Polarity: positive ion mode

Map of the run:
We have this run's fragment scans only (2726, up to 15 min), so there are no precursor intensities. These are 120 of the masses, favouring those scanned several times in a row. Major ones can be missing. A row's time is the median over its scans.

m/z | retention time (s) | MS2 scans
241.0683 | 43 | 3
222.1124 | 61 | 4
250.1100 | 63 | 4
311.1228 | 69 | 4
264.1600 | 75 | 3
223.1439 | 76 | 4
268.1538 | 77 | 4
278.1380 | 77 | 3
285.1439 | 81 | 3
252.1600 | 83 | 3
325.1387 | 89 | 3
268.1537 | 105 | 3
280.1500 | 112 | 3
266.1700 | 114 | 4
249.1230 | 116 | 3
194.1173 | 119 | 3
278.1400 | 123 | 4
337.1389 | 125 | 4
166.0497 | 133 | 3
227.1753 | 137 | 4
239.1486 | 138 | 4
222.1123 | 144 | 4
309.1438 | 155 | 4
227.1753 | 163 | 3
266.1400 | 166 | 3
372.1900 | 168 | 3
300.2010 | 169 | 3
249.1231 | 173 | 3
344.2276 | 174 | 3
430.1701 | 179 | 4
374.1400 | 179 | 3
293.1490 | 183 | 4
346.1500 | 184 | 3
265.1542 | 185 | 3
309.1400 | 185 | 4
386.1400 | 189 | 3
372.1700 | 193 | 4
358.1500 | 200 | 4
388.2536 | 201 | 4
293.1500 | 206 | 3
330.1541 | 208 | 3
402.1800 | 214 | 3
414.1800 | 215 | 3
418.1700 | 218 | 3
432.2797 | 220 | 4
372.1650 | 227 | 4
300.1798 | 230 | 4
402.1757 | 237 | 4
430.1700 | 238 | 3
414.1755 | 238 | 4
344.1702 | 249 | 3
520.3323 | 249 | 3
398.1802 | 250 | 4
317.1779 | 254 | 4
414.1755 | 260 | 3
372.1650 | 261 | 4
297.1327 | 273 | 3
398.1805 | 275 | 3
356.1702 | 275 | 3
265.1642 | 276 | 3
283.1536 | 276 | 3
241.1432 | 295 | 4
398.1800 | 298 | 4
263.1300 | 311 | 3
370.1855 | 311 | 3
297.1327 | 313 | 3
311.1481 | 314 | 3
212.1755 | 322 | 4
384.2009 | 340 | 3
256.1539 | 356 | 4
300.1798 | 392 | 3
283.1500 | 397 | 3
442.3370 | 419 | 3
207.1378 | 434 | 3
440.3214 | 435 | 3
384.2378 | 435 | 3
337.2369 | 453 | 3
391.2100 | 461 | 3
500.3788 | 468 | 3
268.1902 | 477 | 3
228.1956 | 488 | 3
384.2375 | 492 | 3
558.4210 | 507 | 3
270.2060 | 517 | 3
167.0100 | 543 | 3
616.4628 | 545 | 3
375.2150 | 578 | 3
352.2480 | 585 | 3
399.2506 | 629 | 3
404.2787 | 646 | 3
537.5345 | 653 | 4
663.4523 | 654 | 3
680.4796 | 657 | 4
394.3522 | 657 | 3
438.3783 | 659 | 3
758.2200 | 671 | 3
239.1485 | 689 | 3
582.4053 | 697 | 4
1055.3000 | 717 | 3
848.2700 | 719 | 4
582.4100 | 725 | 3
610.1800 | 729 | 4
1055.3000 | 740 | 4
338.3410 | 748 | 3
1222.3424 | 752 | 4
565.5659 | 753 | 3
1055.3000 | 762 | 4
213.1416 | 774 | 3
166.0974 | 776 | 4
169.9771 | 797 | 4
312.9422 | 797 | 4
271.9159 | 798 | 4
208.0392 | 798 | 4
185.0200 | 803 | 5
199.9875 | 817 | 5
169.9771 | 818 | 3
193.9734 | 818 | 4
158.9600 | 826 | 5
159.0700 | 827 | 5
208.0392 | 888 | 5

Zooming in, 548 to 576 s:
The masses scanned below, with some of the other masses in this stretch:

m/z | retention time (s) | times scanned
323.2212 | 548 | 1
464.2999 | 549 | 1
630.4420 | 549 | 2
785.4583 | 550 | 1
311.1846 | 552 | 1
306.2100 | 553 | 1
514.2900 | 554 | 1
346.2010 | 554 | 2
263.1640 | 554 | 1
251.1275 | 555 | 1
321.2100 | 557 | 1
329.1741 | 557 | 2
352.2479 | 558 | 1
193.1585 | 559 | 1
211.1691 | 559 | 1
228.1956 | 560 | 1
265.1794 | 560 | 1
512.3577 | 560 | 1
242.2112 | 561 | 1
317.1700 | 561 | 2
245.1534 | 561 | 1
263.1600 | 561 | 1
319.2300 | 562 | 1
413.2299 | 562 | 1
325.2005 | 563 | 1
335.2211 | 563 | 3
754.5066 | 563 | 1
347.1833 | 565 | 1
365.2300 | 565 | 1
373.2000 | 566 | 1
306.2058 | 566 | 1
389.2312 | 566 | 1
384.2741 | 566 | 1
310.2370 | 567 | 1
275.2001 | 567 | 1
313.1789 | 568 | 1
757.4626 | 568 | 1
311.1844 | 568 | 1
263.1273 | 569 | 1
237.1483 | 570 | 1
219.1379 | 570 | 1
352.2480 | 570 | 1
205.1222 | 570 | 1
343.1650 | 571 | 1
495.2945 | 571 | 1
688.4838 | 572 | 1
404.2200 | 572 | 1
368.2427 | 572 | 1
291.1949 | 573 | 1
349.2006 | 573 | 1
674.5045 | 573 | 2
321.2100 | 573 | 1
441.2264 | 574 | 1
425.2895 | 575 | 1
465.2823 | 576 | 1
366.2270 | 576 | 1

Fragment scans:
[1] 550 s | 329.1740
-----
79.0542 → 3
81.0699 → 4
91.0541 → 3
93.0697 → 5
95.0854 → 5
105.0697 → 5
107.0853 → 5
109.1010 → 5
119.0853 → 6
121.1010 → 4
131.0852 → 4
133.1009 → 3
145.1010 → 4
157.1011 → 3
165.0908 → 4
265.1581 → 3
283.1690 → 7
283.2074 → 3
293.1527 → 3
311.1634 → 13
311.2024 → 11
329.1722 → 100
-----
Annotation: The ion is C20H25O4+. Confidence 0.99.
Assigned peaks: 329.1722: precursor; 311.1634: C20H23O3+ (H2O lost); 293.1527: C20H21O2+ (2 H2O lost); 283.1690: C19H23O2+ (CH2O2 lost); 265.1581: C19H21O+ (CH2O2 + H2O lost); 165.0908: C10H13O2+; 157.1011: C12H13+; 131.0852: C10H11+; 119.0853: C9H11+; 109.1010: C8H13+; 107.0853: C8H11+; 105.0697: C8H9+; 95.0854: C7H11+; 93.0697: C7H9+; 91.0541: C7H7+; 81.0699: C6H9+; 79.0542: C6H7+

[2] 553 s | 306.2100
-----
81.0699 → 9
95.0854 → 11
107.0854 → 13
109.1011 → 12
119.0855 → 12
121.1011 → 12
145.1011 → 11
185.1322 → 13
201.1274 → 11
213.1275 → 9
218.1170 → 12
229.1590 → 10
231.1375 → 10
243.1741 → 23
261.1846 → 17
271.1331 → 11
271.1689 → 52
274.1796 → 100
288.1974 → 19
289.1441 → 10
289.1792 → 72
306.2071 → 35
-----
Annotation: By mass alone: 95.0854 C7H11+, 81.0699 C6H9+.

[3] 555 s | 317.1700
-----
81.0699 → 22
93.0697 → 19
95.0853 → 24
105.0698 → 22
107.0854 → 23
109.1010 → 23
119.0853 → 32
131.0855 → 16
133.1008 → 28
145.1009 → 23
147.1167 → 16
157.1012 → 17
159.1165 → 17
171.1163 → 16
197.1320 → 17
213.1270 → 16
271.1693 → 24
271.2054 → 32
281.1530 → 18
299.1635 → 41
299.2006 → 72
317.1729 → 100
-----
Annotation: By mass alone: 157.1012 C12H13+, 147.1167 C11H15+, 131.0855 C10H11+, 119.0853 C9H11+, 109.1010 C8H13+, 107.0854 C8H11+, 105.0698 C8H9+, 95.0853 C7H11+, 93.0697 C7H9+, 81.0699 C6H9+.

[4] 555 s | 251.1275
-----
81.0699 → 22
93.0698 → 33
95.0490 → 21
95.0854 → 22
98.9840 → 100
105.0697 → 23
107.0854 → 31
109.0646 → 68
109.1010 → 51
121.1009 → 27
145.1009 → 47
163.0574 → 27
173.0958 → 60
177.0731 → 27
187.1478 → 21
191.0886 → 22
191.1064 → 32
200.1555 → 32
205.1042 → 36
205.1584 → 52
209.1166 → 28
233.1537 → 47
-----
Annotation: The ion is C14H19O4+. Confidence 1.00.
Assigned peaks: 209.1166: C12H17O3+ (C2H2O lost); 191.1064: C12H15O2+ (C2H4O2 lost); 173.0958: C12H13O+ (C2H6O3 lost); 109.1010: C8H13+; 109.0646: C7H9O+; 107.0854: C8H11+; 105.0697: C8H9+; 95.0854: C7H11+; 95.0490: C6H7O+; 93.0698: C7H9+; 81.0699: C6H9+

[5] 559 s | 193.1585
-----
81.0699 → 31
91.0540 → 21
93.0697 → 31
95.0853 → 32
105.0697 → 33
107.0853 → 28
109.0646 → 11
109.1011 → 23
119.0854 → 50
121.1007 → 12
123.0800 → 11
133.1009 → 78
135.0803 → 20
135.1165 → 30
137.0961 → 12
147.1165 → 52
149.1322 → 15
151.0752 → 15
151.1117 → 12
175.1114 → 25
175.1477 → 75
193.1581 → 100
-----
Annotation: The ion is C13H21O+. Possibly formed in the source. Confidence 1.00.
Assigned peaks: 193.1581: precursor; 175.1477: C13H19+ (H2O lost); 151.1117: C10H15O+ (C3H6 lost); 149.1322: C11H17+ (C2H4O lost); 147.1165: C11H15+ (C2H6O lost); 137.0961: C9H13O+ (C4H8 lost); 135.1165: C10H15+ (C3H6O lost); 119.0854: C9H11+ (C4H10O lost); 109.1011: C8H13+ (C5H8O lost); 109.0646: C7H9O+ (C6H12 lost); 107.0853: C8H11+ (C5H10O lost); 105.0697: C8H9+ (C5H12O lost); 95.0853: C7H11+ (C6H10O lost); 93.0697: C7H9+; 91.0540: C7H7+; 81.0699: C6H9+

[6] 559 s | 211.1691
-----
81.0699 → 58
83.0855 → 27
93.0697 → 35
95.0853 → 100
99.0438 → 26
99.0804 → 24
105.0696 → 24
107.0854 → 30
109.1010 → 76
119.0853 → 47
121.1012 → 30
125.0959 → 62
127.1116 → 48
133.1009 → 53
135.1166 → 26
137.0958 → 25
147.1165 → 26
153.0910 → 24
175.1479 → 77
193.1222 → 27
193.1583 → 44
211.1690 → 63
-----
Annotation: Likely formula C13H22O2 ([M+H]+, ion C13H23O2+). Confidence 0.77.
Assigned peaks: 211.1690: precursor; 193.1583: C13H21O+ (H2O lost); 175.1479: C13H19+ (2 H2O lost); 153.0910: C9H13O2+ (C4H10 lost); 147.1165: C11H15+; 137.0958: C9H13O+ (C4H10O lost); 135.1166: C10H15+ (C3H8O2 lost); 127.1116: C8H15O+ (C5H8O lost); 125.0959: C8H13O+ (C5H10O lost); 109.1010: C8H13+; 107.0854: C8H11+; 105.0696: C8H9+; 99.0804: C6H11O+; 99.0438: C5H7O2+; 95.0853: C7H11+; 93.0697: C7H9+; 83.0855: C6H11+; 81.0699: C6H9+

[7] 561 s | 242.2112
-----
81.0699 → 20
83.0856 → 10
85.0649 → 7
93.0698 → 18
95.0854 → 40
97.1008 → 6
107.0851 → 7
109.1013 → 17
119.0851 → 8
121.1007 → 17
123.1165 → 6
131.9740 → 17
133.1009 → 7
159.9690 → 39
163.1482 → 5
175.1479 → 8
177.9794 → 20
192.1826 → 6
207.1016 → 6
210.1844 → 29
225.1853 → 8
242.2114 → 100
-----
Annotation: Likely formula C14H27NO2 ([M+H]+, ion C14H28NO2+). A better scan would help confirm this. Confidence 0.81.
Candidates for C14H27NO2 [M+H]+, with the chance of each: methyl (Z)-13-aminotridec-8-enoate, COC(=O)CCCCCCC=CCCCCN (37%); other (63%)
Assigned peaks: 242.2114: precursor; 225.1853: C14H25O2+ (NH3 lost); 210.1844: C13H24NO+ (CH4O lost); 175.1479: C13H19+; 163.1482: C12H19+; 123.1165: C9H15+; 119.0851: C9H11+; 109.1013: C8H13+; 107.0851: C8H11+; 97.1008: C7H13+; 95.0854: C7H11+; 93.0698: C7H9+; 85.0649: C5H9O+; 83.0856: C6H11+; 81.0699: C6H9+

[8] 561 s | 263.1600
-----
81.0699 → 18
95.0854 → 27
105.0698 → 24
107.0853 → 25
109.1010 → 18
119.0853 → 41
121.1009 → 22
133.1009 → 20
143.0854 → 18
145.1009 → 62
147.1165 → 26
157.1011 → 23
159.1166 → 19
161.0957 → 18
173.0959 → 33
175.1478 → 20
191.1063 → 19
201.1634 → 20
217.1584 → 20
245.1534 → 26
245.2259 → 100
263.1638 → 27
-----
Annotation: By mass alone: 109.1010 C8H13+, 107.0853 C8H11+, 95.0854 C7H11+, 81.0699 C6H9+.

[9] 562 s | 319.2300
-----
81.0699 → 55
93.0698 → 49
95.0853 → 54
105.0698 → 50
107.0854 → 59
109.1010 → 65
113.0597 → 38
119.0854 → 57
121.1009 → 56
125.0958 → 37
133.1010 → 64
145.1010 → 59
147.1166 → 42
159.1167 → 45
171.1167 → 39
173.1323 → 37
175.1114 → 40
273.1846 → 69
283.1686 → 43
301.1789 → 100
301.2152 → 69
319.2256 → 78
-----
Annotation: By mass alone: 119.0854 C9H11+, 113.0597 C6H9O2+, 109.1010 C8H13+, 107.0854 C8H11+, 105.0698 C8H9+, 95.0853 C7H11+, 93.0698 C7H9+, 81.0699 C6H9+.

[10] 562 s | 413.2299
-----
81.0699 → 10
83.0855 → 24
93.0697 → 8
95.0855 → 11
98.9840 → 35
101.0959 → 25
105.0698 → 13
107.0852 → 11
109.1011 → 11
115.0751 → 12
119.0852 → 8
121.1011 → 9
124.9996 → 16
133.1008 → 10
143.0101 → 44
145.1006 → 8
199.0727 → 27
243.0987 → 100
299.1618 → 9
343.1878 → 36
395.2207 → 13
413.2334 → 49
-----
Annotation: Likely formula C18H37O8P ([M+H]+, ion C18H38O8P+). Confidence 0.92. Likely class: Organic phosphoric acids and derivatives.
Assigned peaks: 413.2334: precursor; 343.1878: C14H32O7P+ (C4H6O lost); 299.1618: C12H28O6P+; 243.0987: C8H20O6P+; 199.0727: C6H16O5P+; 143.0101: C2H8O5P+; 124.9996: C2H6O4P+; 119.0852: C9H11+; 115.0751: C6H11O2+; 109.1011: C8H13+; 107.0852: C8H11+; 105.0698: C8H9+; 101.0959: C6H13O+; 98.9840: H4O4P+; 95.0855: C7H11+; 93.0697: C7H9+; 83.0855: C6H11+; 81.0699: C6H9+

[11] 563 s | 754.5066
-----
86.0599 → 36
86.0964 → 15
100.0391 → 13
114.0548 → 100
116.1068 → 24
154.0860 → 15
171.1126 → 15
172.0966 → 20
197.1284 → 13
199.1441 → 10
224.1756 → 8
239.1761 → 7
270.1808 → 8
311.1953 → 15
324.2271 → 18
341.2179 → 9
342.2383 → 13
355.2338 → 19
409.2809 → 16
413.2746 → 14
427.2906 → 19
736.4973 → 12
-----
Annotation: Likely formula C37H67N7O9 ([M+H]+, ion C37H68N7O9+). Confidence 0.99.
Assigned peaks: 736.4973: C37H66N7O8+ (H2O lost); 409.2809: C21H37N4O4+; 355.2338: C17H31N4O4+; 341.2179: C16H29N4O4+; 324.2271: C17H30N3O3+; 311.1953: C16H27N2O4+; 270.1808: C13H24N3O3+; 224.1756: C12H22N3O+; 199.1441: C10H19N2O2+; 197.1284: C10H17N2O2+; 172.0966: C8H14NO3+; 171.1126: C8H15N2O2+; 154.0860: C8H12NO2+; 116.1068: C6H14NO+; 114.0548: C5H8NO2+; 100.0391: C4H6NO2+; 86.0964: C5H12N+; 86.0599: C4H8NO+

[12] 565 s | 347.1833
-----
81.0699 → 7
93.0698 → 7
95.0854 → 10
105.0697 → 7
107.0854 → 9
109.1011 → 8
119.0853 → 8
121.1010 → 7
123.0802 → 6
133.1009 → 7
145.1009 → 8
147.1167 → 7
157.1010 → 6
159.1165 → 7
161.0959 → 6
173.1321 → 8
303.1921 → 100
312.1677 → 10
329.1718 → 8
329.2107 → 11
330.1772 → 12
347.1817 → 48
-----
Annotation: The ion is C20H27O5+. A better scan would help confirm this.

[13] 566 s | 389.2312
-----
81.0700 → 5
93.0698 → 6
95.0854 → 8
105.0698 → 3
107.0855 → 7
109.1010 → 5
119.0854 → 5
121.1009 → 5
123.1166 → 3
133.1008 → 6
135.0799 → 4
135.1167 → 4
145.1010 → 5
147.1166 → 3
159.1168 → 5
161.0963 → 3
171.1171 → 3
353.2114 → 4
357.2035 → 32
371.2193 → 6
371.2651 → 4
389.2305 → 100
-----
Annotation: The ion is C23H33O5+. Confidence 0.97.
Assigned peaks: 389.2305: precursor; 353.2114: C23H29O3+ (2 H2O lost); 171.1171: C13H15+; 161.0963: C11H13O+; 147.1166: C11H15+; 135.1167: C10H15+; 123.1166: C9H15+; 119.0854: C9H11+; 109.1010: C8H13+; 107.0855: C8H11+; 105.0698: C8H9+; 95.0854: C7H11+; 93.0698: C7H9+; 81.0700: C6H9+

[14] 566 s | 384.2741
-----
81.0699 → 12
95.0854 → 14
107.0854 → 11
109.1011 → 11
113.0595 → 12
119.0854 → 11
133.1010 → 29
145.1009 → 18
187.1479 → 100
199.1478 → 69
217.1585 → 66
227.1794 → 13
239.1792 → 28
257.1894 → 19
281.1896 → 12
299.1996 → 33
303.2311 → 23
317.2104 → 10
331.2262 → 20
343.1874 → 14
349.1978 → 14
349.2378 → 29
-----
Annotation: Likely formula C21H34O5 ([M+NH4]+, ion C21H38NO5+). Confidence 0.99.
Assigned peaks: 349.2378: C21H33O4+ (H2O + NH3 lost); 331.2262: C21H31O3+ (2 H2O + NH3 lost); 317.2104: C20H29O3+; 303.2311: C20H31O2+; 299.1996: C20H27O2+; 281.1896: C20H25O+; 257.1894: C18H25O+; 239.1792: C18H23+; 199.1478: C15H19+; 187.1479: C14H19+; 119.0854: C9H11+; 113.0595: C6H9O2+; 109.1011: C8H13+; 107.0854: C8H11+; 95.0854: C7H11+; 81.0699: C6H9+

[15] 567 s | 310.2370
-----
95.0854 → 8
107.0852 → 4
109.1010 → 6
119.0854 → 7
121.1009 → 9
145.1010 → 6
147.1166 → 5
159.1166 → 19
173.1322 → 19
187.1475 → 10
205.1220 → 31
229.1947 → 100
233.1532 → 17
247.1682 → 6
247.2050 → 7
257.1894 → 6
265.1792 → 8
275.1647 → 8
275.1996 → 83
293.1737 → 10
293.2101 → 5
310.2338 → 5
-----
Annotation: The ion is C18H32NO3+. Confidence 0.99.
Assigned peaks: 310.2338: precursor; 293.2101: C18H29O3+ (NH3 lost); 275.1996: C18H27O2+ (H2O + NH3 lost); 265.1792: C16H25O3+ (C2H7N lost); 257.1894: C18H25O+ (2 H2O + NH3 lost); 247.2050: C17H27O+ (CH5NO2 lost); 247.1682: C16H23O2+; 233.1532: C15H21O2+; 229.1947: C17H25+; 147.1166: C11H15+; 119.0854: C9H11+; 109.1010: C8H13+; 107.0852: C8H11+; 95.0854: C7H11+

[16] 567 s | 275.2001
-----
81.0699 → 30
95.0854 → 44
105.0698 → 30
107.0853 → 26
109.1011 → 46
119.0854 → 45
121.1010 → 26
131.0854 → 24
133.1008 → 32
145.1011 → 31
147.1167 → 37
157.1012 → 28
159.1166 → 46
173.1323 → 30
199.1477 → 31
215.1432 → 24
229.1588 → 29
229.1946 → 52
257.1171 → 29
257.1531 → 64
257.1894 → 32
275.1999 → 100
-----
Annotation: The ion is C18H27O2+. Confidence 1.00.
Assigned peaks: 275.1999: precursor; 257.1894: C18H25O+ (H2O lost); 229.1946: C17H25+ (CH2O2 lost); 229.1588: C16H21O+ (C2H6O lost); 215.1432: C15H19O+ (C3H8O lost); 199.1477: C15H19+ (C3H8O2 lost); 173.1323: C13H17+; 157.1012: C12H13+; 147.1167: C11H15+; 131.0854: C10H11+; 119.0854: C9H11+; 109.1011: C8H13+; 107.0853: C8H11+; 105.0698: C8H9+; 95.0854: C7H11+; 81.0699: C6H9+

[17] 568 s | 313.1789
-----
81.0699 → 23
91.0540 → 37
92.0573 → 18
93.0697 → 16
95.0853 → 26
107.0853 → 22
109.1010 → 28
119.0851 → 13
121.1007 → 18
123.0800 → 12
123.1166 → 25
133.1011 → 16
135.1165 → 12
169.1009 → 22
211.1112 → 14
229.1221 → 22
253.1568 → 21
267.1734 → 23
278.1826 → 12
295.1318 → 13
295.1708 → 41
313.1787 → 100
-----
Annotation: The ion is C20H25O3+. Confidence 0.99.
Assigned peaks: 313.1787: precursor; 267.1734: C19H23O+ (CH2O2 lost); 229.1221: C15H17O2+ (C5H8O lost); 211.1112: C15H15O+; 169.1009: C13H13+; 135.1165: C10H15+; 123.1166: C9H15+; 119.0851: C9H11+; 109.1010: C8H13+; 107.0853: C8H11+; 95.0853: C7H11+; 93.0697: C7H9+; 91.0540: C7H7+; 81.0699: C6H9+

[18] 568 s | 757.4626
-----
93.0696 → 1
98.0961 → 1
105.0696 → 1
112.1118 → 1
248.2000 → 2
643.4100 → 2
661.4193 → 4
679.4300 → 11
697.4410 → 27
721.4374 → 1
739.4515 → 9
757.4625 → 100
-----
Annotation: Likely formula C42H64N2O10 ([M+H]+, ion C42H65N2O10+). Confidence 0.74.
Candidates for C42H64N2O10 [M+H]+, with the chance of each: CNCCNCC1(O)C2OC(=O)C=C2C2C(CC3(O)C2(C)CCC2C3(O)CC3CC(C(C)C4CCCC4)CCC4C(O)CCC2(C=O)C34OC(C)=O)C1O (in silico) (5%); CNCCNCC1(O)C2OC(=O)C=C2C2C(CC3(OC(C)=O)C2(C)CCC2C3(O)CC3CC(C(C)C4CCCC4)CCC4C(O)CCC2(C=O)C34O)C1O (in silico) (3%); CNCCNCC1(O)C2OC(=O)C=C2C2C(CC3(O)C2(C)CCC2C3(O)CC3CC(C(C)C4CCCC4)CCC4C(OC(C)=O)CCC2(C=O)C34O)C1O (in silico) (3%); other (89%)
Assigned peaks: 757.4625: precursor; 739.4515: C42H63N2O9+ (H2O lost); 697.4410: C40H61N2O8+ (C2H4O2 lost); 679.4300: C40H59N2O7+ (C2H6O3 lost); 661.4193: C40H57N2O6+; 643.4100: C40H55N2O5+; 248.2000: C16H26NO+; 112.1118: C7H14N+; 105.0696: C8H9+; 98.0961: C6H12N+; 93.0696: C7H9+

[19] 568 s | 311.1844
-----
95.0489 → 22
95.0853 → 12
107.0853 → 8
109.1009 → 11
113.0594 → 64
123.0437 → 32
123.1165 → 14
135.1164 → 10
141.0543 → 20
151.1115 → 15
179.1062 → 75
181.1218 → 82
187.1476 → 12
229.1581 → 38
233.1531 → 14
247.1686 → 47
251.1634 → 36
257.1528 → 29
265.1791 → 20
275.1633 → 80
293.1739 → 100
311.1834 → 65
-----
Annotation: The ion is C17H27O5+. Confidence 0.93.
Assigned peaks: 311.1834: precursor; 293.1739: C17H25O4+ (H2O lost); 275.1633: C17H23O3+ (2 H2O lost); 265.1791: C16H25O3+ (CH2O2 lost); 257.1528: C17H21O2+ (3 H2O lost); 251.1634: C15H23O3+ (C2H4O2 lost); 247.1686: C16H23O2+ (CH2O2 + H2O lost); 233.1531: C15H21O2+ (C2H6O3 lost); 229.1581: C16H21O+; 187.1476: C14H19+; 181.1218: C11H17O2+; 179.1062: C11H15O2+; 151.1115: C10H15O+; 141.0543: C7H9O3+; 135.1164: C10H15+; 123.1165: C9H15+; 123.0437: C7H7O2+; 113.0594: C6H9O2+; 109.1009: C8H13+; 107.0853: C8H11+; 95.0853: C7H11+; 95.0489: C6H7O+

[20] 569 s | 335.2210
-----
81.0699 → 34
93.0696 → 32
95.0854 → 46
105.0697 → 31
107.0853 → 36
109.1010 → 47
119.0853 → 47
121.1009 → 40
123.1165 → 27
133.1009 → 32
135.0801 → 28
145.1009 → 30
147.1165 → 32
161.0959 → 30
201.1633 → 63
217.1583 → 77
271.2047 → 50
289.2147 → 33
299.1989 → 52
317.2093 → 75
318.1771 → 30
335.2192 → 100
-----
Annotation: Likely formula C20H30O4 ([M+H]+, ion C20H31O4+). Confidence 0.84.
Candidates for C20H30O4 [M+H]+, with the chance of each: Agathic acid, C=C1CCC2C(C)(C(=O)O)CCCC2(C)C1CCC(C)=CC(=O)O (7%); C=CC1(C)CC(O)C2(CCC3C(C)(C(=O)O)CCCC3(C)C2=O)C1 (6%); 9,13-Epidioxy-8(14)-abieten-18-oic acid, CC(C)C12C=C3CCC4C(C)(C(=O)O)CCCC4(C)C3(CC1)OO2 (4%); CC(C)C1(O)C=C2C(=O)CC3C(C)(C(=O)O)CCCC3(C)C2CC1 (4%); other (79%)
Assigned peaks: 335.2192: precursor; 289.2147: C19H29O2+ (CH2O2 lost); 271.2047: C19H27O+ (CH2O2 + H2O lost); 217.1583: C15H21O+; 201.1633: C15H21+; 161.0959: C11H13O+; 147.1165: C11H15+; 123.1165: C9H15+; 119.0853: C9H11+; 109.1010: C8H13+; 107.0853: C8H11+; 105.0697: C8H9+; 95.0854: C7H11+; 93.0696: C7H9+; 81.0699: C6H9+

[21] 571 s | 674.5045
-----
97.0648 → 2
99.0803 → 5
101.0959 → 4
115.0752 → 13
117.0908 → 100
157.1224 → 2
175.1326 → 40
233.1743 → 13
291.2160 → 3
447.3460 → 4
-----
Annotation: Likely PPG (11), CC(O)COC(C)COC(C)COC(C)COC(C)COC(C)COC(C)COC(C)COC(C)COC(C)COC(C)CO (C33H68O12, [M+NH4]+). Confidence 0.71. Likely class: Organooxygen compounds.
Candidates for C33H68O12 [M+NH4]+, with the chance of each: PPG (11), CC(O)COC(C)COC(C)COC(C)COC(C)COC(C)COC(C)COC(C)COC(C)COC(C)COC(C)CO (71%); other (29%)
Assigned peaks: 233.1743: C12H25O4+; 175.1326: C9H19O3+; 117.0908: C6H13O2+; 115.0752: C6H11O2+; 101.0959: C6H13O+; 99.0803: C6H11O+

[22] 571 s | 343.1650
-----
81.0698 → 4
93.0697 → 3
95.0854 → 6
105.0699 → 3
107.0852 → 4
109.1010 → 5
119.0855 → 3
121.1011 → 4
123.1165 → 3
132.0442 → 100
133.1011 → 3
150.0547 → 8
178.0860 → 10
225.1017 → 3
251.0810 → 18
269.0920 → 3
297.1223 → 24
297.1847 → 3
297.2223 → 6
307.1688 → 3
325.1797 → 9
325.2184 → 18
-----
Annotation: [M+H]+ of C19H22N2O4; a weak lead is CCOC(=O)Nc1ccccc1Cc1ccccc1NC(=O)OCC or something close to it. Confidence 0.51. Likely class: Benzene and substituted derivatives.
Candidates for C19H22N2O4 [M+H]+, with the chance of each: CCOC(=O)Nc1ccccc1Cc1ccccc1NC(=O)OCC (18%); CCOC(=O)Nc1ccc(Cc2ccc(NC(=O)OCC)cc2)cc1 (9%); other (73%)
Assigned peaks: 297.1223: C17H17N2O3+ (C2H6O lost); 178.0860: C10H12NO2+; 150.0547: C8H8NO2+; 132.0442: C8H6NO+; 109.1010: C8H13+; 95.0854: C7H11+; 81.0698: C6H9+

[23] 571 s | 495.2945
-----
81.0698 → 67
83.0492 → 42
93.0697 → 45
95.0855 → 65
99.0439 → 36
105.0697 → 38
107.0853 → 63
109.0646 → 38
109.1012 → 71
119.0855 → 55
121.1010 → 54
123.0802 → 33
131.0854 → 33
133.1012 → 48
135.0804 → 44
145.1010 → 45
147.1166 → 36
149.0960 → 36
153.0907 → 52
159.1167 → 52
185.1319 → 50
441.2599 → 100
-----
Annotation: The ion is C27H43O8+. Confidence 0.99.
Assigned peaks: 185.1319: C14H17+; 153.0907: C9H13O2+; 149.0960: C10H13O+; 147.1166: C11H15+; 131.0854: C10H11+; 119.0855: C9H11+; 109.1012: C8H13+; 109.0646: C7H9O+; 107.0853: C8H11+; 105.0697: C8H9+; 99.0439: C5H7O2+; 95.0855: C7H11+; 93.0697: C7H9+; 83.0492: C5H7O+; 81.0698: C6H9+

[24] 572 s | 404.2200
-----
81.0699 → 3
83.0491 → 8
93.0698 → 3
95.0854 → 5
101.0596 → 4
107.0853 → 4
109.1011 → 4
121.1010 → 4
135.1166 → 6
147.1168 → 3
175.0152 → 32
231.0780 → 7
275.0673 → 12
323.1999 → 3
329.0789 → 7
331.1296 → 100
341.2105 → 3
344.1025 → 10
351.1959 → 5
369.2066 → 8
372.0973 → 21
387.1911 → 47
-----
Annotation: Likely metal adduct ion. Confidence 0.57.

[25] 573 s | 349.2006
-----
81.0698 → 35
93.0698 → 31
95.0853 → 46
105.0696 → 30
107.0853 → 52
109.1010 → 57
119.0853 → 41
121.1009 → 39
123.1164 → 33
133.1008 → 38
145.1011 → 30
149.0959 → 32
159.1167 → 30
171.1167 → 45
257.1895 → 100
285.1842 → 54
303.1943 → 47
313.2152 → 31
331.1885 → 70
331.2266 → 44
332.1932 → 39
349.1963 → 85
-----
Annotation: Neutral losses: CH2O2 to 303.1943, CH2O2 + H2O to 285.1842. By mass alone: 171.1167 C13H15+, 149.0959 C10H13O+, 123.1164 C9H15+, 119.0853 C9H11+, 109.1010 C8H13+, 107.0853 C8H11+, 105.0696 C8H9+, 95.0853 C7H11+, 93.0698 C7H9+, 81.0698 C6H9+.

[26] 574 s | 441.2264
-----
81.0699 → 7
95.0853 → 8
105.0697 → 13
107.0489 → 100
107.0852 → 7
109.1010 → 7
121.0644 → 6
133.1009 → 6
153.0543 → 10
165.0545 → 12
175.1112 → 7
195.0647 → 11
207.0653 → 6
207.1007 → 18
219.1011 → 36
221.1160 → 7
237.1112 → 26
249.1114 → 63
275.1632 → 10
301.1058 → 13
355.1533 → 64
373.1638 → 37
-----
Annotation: Likely formula C26H32O6 ([M+H]+, ion C26H33O6+). Confidence 0.96.
Assigned peaks: 373.1638: C21H25O6+ (C5H8 lost); 355.1533: C21H23O5+ (C5H10O lost); 301.1058: C17H17O5+; 275.1632: C17H23O3+; 249.1114: C14H17O4+; 237.1112: C13H17O4+; 221.1160: C13H17O3+; 219.1011: C13H15O3+; 207.1007: C12H15O3+; 207.0653: C11H11O4+; 195.0647: C10H11O4+; 175.1112: C12H15O+; 165.0545: C9H9O3+; 153.0543: C8H9O3+; 121.0644: C8H9O+; 109.1010: C8H13+; 107.0852: C8H11+; 107.0489: C7H7O+; 105.0697: C8H9+; 95.0853: C7H11+; 81.0699: C6H9+

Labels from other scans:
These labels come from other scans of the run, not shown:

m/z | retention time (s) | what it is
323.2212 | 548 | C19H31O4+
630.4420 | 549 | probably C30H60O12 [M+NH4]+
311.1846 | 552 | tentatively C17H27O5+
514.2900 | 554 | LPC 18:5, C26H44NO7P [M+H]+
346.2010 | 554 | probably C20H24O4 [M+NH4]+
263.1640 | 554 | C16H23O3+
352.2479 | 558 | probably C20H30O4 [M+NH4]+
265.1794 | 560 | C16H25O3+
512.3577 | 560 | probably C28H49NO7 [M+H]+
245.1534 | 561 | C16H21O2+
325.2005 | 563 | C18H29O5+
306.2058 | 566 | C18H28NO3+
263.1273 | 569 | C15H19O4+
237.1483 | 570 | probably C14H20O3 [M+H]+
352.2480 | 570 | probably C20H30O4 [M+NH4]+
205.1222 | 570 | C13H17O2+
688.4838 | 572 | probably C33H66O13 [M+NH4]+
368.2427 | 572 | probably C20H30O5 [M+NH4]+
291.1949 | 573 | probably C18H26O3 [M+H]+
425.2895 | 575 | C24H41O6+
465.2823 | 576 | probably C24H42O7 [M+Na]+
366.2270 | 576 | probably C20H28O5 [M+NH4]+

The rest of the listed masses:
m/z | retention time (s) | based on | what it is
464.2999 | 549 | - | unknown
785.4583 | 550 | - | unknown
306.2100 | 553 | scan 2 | unknown
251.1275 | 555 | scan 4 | C14H19O4+
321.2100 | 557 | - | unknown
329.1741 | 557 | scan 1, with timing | probably [M+H]+ of the molecule that gives 346.2010 (C20H24O4)
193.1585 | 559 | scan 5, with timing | probably [M+H-H2O]+ of the molecule that gives 211.1691 (C13H22O2)
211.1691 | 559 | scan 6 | probably C13H22O2 [M+H]+
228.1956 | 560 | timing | probably [M+NH4]+ of the molecule that gives 211.1691 (C13H22O2)
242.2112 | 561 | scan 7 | probably C14H27NO2 [M+H]+
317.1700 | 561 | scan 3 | unknown
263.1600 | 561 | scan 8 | unknown
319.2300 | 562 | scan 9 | unknown
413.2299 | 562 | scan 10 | probably C18H37O8P [M+H]+
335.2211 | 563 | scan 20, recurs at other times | probably C20H30O4 [M+H]+ (perhaps background, or a peak's tail)
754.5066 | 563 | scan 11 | probably C37H67N7O9 [M+H]+
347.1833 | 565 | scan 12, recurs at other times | probably C20H27O5+ (perhaps background, or a peak's tail)
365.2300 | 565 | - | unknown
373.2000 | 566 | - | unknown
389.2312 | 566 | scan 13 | C23H33O5+
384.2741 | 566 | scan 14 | probably C21H34O5 [M+NH4]+
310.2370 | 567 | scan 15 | C18H32NO3+
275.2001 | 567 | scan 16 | C18H27O2+
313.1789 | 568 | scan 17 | C20H25O3+
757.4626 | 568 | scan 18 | probably C42H64N2O10 [M+H]+
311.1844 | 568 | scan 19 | C17H27O5+
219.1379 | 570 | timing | probably [M+H-H2O]+ of the molecule that gives 237.1483 (C14H20O3)
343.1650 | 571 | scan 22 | tentatively CCOC(=O)Nc1ccccc1Cc1ccccc1NC(=O)OCC or an isomer, C19H22N2O4 [M+H]+, usually a lab contaminant
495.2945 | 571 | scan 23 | C27H43O8+
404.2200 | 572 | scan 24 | probably a metal adduct ion
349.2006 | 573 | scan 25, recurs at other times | unknown (perhaps background, or a peak's tail)
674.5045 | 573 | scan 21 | likely PPG (11), C33H68O12 [M+NH4]+, usually a lab contaminant
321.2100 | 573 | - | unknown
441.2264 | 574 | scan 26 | probably C26H32O6 [M+H]+

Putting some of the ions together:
- At 554 s, 2 masses probably come from one molecule, C20H24O4: 346.2010 [M+NH4]+ and 329.1741 [M+H]+.
- At 559 s, 3 masses probably come from one molecule, C13H22O2: 211.1691 [M+H]+, 228.1956 [M+NH4]+ and 193.1585 [M+H-H2O]+.
- At 570 s, 2 masses probably come from one molecule, C14H20O3: 237.1483 [M+H]+ and 219.1379 [M+H-H2O]+.